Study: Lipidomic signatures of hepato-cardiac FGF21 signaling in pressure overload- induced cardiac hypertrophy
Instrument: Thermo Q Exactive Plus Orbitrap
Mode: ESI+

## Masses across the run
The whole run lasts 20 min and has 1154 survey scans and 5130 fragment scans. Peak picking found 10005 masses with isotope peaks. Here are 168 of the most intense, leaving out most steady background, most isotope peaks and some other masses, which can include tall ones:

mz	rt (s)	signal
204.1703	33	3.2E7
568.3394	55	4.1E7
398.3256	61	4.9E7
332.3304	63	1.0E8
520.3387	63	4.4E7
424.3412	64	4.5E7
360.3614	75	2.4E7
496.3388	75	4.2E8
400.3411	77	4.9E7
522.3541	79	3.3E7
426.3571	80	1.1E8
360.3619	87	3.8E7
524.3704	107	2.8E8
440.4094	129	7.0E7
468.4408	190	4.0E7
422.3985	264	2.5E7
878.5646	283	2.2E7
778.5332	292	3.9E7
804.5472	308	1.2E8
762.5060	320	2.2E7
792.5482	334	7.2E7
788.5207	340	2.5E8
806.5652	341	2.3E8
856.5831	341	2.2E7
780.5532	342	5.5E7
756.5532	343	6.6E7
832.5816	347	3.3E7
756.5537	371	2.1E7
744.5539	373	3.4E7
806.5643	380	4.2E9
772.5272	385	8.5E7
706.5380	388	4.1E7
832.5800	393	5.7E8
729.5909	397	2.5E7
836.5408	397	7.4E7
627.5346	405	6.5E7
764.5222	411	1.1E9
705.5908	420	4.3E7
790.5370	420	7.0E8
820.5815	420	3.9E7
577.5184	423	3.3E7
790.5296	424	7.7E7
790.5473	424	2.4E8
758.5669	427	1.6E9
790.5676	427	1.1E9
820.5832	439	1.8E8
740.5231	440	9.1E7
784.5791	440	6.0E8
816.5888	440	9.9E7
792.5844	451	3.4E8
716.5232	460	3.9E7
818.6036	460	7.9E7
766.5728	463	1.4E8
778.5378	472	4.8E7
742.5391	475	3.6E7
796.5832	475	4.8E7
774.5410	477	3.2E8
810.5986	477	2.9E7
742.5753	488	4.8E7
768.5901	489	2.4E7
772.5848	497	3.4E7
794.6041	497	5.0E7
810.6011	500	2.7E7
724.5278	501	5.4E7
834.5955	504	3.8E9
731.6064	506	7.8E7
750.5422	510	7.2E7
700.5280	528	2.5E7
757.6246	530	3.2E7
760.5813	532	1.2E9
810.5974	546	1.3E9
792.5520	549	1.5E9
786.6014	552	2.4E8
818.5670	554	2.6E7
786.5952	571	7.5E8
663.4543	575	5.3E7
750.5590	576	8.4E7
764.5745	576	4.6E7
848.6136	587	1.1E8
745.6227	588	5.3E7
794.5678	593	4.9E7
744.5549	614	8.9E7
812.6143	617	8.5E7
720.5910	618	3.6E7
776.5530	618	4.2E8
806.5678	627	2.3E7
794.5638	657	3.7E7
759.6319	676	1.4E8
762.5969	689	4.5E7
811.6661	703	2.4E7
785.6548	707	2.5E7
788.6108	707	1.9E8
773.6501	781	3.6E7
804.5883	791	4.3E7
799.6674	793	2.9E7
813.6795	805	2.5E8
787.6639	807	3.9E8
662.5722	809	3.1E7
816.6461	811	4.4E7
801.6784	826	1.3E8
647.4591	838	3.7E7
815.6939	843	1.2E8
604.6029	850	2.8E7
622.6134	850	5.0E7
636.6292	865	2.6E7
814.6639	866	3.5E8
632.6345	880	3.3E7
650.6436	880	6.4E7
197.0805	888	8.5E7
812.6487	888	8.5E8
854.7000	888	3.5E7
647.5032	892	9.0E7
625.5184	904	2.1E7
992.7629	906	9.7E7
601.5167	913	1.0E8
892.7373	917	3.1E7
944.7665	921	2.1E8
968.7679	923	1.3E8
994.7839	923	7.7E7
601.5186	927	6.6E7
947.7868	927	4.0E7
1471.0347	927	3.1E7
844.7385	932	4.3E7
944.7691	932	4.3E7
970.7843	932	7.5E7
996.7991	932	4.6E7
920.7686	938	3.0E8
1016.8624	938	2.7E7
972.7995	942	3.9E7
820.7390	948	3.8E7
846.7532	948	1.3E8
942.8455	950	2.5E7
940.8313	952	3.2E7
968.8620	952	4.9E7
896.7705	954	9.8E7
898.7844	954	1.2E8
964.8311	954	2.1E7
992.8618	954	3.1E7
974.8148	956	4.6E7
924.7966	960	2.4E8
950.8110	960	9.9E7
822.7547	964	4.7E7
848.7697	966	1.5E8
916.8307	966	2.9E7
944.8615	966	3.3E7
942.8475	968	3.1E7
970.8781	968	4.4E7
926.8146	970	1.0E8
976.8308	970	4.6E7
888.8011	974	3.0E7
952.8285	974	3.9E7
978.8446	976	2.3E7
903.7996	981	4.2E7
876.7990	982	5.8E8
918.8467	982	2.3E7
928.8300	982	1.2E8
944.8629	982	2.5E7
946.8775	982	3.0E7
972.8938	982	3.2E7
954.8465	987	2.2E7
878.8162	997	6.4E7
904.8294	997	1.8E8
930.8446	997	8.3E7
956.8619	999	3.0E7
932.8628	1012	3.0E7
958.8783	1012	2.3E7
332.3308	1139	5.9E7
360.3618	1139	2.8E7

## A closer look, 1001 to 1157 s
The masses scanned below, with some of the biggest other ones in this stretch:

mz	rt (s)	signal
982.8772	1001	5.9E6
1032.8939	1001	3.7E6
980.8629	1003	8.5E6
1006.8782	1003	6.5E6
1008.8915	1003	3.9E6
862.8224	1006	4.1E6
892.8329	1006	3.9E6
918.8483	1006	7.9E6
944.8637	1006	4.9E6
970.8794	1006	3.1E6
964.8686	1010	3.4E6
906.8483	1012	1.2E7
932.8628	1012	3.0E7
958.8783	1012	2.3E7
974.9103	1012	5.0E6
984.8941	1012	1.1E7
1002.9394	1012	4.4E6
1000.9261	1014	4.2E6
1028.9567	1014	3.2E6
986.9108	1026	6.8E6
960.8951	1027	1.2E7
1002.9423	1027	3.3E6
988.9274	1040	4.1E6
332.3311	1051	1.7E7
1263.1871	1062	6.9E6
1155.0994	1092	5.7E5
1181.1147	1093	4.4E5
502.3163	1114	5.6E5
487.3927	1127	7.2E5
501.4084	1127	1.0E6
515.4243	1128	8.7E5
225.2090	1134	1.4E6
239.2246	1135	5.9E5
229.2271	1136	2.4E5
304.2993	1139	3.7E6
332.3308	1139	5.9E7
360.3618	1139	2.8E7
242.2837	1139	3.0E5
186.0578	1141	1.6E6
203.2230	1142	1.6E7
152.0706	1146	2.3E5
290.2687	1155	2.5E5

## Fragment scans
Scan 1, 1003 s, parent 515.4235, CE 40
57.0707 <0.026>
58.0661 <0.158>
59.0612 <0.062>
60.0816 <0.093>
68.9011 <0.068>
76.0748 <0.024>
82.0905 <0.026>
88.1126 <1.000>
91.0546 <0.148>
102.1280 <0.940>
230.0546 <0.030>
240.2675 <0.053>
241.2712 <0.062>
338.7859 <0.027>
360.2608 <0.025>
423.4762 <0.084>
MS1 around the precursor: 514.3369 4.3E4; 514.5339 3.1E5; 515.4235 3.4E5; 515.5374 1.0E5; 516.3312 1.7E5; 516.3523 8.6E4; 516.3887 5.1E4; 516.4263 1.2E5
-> Fragments with one fitting formula: 102.1280 C6H16N+, 91.0546 C7H7+, 88.1126 C5H14N+, 60.0816 C3H10N+, 59.0612 C2H7N2+, 58.0661 C3H8N+.

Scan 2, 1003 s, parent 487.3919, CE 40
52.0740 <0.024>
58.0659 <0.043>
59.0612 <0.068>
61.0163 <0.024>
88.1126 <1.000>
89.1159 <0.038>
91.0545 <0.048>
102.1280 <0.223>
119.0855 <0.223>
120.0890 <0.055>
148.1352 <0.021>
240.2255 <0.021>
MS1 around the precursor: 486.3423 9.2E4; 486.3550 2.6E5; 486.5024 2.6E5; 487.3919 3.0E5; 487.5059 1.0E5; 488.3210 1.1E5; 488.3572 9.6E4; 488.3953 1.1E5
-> Candidate ion formulas, none certain: C27H55N2O3S+ 0.38. Fragments with one fitting formula: 119.0855 C9H11+, 102.1280 C6H16N+, 88.1126 C5H14N+, 59.0612 C2H7N2+.

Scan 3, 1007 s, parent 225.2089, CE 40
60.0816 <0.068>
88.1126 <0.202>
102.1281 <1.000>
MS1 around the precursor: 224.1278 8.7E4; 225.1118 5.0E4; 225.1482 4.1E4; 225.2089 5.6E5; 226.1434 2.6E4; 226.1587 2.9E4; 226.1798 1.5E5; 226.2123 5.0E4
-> Fragments with one fitting formula: 102.1281 C6H16N+, 88.1126 C5H14N+, 60.0816 C3H10N+.

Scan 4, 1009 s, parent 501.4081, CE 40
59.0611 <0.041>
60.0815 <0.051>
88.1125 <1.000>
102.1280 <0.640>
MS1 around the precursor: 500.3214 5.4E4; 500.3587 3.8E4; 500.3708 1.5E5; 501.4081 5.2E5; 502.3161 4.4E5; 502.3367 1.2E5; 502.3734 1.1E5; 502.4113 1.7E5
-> Tentative composition C24H57N2O8+. Another ion of the same compound would help confirm this. Estimated probability 0.56.
Fragment ions:
  59.0611: C2H7N2+
  60.0815: C3H10N+
  88.1125: C5H14N+
  102.1280: C6H16N+

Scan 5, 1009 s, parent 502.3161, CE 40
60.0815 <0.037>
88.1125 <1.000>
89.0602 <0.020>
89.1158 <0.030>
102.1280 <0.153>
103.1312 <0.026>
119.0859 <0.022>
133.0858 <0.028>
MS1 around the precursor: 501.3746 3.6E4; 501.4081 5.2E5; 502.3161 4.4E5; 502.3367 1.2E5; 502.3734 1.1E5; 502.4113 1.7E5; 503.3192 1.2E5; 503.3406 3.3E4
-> Tentative composition C29H44NO6+. The call may need more than this one scan. Estimated probability 0.82. The spectrum may be mixed.

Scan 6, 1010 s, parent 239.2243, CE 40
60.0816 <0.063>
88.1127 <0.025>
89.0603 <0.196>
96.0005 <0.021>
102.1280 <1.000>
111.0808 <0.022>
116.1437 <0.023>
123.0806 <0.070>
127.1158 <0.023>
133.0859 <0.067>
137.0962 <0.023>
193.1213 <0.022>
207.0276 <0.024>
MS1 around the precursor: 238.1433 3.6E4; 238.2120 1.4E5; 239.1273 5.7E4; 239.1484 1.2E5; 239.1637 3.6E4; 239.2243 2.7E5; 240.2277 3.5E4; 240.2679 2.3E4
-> Fragments with one fitting formula: 102.1280 C6H16N+, 60.0816 C3H10N+. The spectrum may be mixed.

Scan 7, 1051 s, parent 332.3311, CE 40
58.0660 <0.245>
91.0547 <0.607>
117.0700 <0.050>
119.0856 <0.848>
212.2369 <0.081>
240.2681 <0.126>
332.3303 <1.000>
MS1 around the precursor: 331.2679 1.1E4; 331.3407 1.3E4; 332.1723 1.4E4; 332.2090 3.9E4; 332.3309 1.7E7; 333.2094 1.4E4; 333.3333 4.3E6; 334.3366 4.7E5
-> Tentative composition C23H42N+. Estimated probability 0.79.
Possible structures for C23H42N [M]+ (probability):
  27% dodecyl-[(4-ethylphenyl)methyl]-dimethylazanium, CCCCCCCCCCCC[N+](C)(C)Cc1ccc(CC)cc1
  8% Benzyl-dimethyl-tetradecylammonium, CCCCCCCCCCCCCC[N+](C)(C)Cc1ccccc1
  6% dodecyl-dimethyl-(1-phenylpropan-2-yl)azanium, CCCCCCCCCCCC[N+](C)(C)C(C)Cc1ccccc1
  59% something else
Fragment ions:
  58.0660: C3H8N+
  91.0547: C7H7+
  117.0700: C9H9+
  119.0856: C9H11+
  212.2369: C14H30N+
  240.2681: C16H34N+ (C7H8 lost)
  332.3303: precursor

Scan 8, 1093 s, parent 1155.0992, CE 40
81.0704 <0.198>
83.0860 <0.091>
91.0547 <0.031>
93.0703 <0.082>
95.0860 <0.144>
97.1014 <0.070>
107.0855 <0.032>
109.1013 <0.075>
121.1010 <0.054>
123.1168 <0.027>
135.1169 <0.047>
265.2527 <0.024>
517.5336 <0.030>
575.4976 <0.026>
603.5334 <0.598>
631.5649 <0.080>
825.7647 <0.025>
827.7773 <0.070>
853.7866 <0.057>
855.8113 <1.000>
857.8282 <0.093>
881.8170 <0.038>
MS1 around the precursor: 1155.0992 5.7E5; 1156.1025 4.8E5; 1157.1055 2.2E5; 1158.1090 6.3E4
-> Ion formula C75H144NO6+; adduct and structure open. Estimated probability 0.92. Likely class: Glycerolipids.
Fragment ions:
  81.0704: C6H9+
  83.0860: C6H11+
  93.0703: C7H9+
  95.0860: C7H11+
  97.1014: C7H13+
  109.1013: C8H13+
  121.1010: C9H13+
  135.1169: C10H15+
  855.8113: C56H105NO4+•

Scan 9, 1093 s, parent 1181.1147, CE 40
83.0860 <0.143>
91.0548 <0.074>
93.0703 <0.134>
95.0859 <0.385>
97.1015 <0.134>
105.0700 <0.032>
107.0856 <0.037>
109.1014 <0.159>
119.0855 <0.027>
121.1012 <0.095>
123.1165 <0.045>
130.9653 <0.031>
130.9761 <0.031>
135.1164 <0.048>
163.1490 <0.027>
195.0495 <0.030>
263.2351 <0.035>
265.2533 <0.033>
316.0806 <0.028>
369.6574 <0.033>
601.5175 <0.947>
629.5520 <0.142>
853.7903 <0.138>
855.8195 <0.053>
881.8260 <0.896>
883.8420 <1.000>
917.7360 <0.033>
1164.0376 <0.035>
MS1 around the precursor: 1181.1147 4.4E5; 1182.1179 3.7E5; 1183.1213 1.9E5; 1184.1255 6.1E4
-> Ion formula C77H146NO6+; adduct and structure open. Estimated probability 0.92.
Fragment ions:
  83.0860: C6H11+
  91.0548: C7H7+
  93.0703: C7H9+
  95.0859: C7H11+
  97.1015: C7H13+
  109.1014: C8H13+
  121.1012: C9H13+
  123.1165: C9H15+
  135.1164: C10H15+
  853.7903: C56H103NO4+•
  855.8195: C57H107O4+
  881.8260: C58H107NO4+•
  883.8420: C58H109NO4+•

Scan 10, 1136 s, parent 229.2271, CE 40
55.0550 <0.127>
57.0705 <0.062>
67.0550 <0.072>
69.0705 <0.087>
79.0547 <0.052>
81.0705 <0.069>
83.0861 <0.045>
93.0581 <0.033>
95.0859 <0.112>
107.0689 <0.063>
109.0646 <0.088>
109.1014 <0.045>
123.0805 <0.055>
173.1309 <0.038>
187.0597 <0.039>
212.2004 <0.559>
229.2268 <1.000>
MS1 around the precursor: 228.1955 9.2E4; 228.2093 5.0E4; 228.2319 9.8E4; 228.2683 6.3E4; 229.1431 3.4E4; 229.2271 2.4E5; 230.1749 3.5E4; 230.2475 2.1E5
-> Ion C13H29N2O+, likely [M+H]+ of C13H28N2O; structure open. Estimated probability 0.78.
Fragment ions:
  55.0550: C4H7+
  57.0705: C4H9+
  67.0550: C5H7+
  69.0705: C5H9+
  79.0547: C6H7+
  81.0705: C6H9+
  83.0861: C6H11+
  95.0859: C7H11+
  109.0646: C7H9O+
  109.1014: C8H13+
  123.0805: C8H11O+
  212.2004: C13H26NO+ (NH3 lost)
  229.2268: precursor

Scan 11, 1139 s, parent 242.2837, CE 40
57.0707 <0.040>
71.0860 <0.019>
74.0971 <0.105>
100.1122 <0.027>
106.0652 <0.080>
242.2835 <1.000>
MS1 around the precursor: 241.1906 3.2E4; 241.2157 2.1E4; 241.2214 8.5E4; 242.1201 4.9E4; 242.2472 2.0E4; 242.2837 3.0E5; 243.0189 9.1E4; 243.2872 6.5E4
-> Ion formula C16H36N+; adduct and structure open. Estimated probability 1.00. Likely class: Organonitrogen compounds.
Fragment ions:
  57.0707: C4H9+
  71.0860: C5H11+
  74.0971: C4H12N+
  100.1122: C6H14N+
  242.2835: precursor

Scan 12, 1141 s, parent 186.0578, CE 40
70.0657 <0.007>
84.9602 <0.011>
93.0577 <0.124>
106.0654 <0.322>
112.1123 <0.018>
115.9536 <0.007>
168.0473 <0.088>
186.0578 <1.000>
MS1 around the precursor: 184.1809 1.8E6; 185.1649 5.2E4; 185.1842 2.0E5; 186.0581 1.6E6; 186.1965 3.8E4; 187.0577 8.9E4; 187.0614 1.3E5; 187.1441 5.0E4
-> Tentative composition C8H12NO2S+. Estimated probability 0.62.
Fragment ions:
  93.0577: C6H7N+•
  106.0654: C7H8N+ (CH4O2S lost)
  186.0578: precursor

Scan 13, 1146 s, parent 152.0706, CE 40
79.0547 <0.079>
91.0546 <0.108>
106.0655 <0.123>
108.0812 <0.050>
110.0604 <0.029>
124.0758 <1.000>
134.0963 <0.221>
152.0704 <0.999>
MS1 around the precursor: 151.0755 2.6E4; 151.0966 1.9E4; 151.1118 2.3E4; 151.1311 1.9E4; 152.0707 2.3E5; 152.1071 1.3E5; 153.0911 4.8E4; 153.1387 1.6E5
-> Ion C8H10NO2+, likely [M+H]+ of C8H9NO2; structure open. Estimated probability 0.94. Likely class: Pyridines and derivatives.
Fragment ions:
  79.0547: C6H7+ (C2H3NO2 lost)
  91.0546: C7H7+ (CH3NO2 lost)
  106.0655: C7H8N+ (CH2O2 lost)
  108.0812: C7H10N+ (CO2 lost)
  124.0758: C7H10NO+ (CO lost)
  152.0704: precursor

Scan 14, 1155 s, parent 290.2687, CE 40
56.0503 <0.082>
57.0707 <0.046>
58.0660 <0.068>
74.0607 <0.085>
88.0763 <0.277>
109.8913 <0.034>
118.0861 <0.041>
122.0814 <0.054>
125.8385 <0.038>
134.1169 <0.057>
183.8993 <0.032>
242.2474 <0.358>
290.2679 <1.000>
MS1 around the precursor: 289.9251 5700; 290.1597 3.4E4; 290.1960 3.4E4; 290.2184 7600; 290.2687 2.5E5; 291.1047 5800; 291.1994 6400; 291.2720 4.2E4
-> Ion formula C16H36NO3+; adduct and structure open. Estimated probability 0.99. Likely class: Organonitrogen compounds.
Fragment ions:
  56.0503: C3H6N+
  57.0707: C4H9+
  58.0660: C3H8N+
  74.0607: C3H8NO+
  88.0763: C4H10NO+
  118.0861: C5H12NO2+
  122.0814: C4H12NO3+
  242.2474: C15H32NO+ (CH4O2 lost)
  290.2679: precursor

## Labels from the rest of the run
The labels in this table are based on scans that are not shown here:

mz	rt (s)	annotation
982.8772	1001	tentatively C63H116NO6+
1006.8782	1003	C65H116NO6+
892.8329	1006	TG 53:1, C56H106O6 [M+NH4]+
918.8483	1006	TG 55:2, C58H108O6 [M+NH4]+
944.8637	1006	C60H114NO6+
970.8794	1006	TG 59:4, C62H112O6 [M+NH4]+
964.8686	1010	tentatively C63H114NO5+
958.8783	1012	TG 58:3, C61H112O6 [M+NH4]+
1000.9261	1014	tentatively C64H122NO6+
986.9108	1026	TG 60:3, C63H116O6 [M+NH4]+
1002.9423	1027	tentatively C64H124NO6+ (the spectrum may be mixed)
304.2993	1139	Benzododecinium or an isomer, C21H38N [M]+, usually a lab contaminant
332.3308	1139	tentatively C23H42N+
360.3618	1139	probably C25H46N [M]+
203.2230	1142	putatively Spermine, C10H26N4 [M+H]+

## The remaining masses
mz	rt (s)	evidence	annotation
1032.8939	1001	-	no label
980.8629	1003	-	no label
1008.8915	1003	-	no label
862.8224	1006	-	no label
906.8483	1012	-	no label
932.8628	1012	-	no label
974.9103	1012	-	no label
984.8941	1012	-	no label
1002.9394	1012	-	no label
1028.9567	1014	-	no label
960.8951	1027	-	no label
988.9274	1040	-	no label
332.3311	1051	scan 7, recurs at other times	tentatively C23H42N+ (perhaps background, or a peak's tail)
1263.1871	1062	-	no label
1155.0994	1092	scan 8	C75H144NO6+
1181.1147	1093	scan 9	C77H146NO6+
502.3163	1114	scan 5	tentatively C29H44NO6+ (the spectrum may be mixed)
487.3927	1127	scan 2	no label
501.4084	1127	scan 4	tentatively C24H57N2O8+
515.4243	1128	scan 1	no label
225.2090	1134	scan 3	no label
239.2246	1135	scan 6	no label
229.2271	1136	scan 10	probably C13H28N2O [M+H]+
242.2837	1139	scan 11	C16H36N+
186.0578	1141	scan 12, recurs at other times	tentatively C8H12NO2S+ (perhaps background, or a peak's tail)
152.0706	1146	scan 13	probably C8H9NO2 [M+H]+
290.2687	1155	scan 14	C16H36NO3+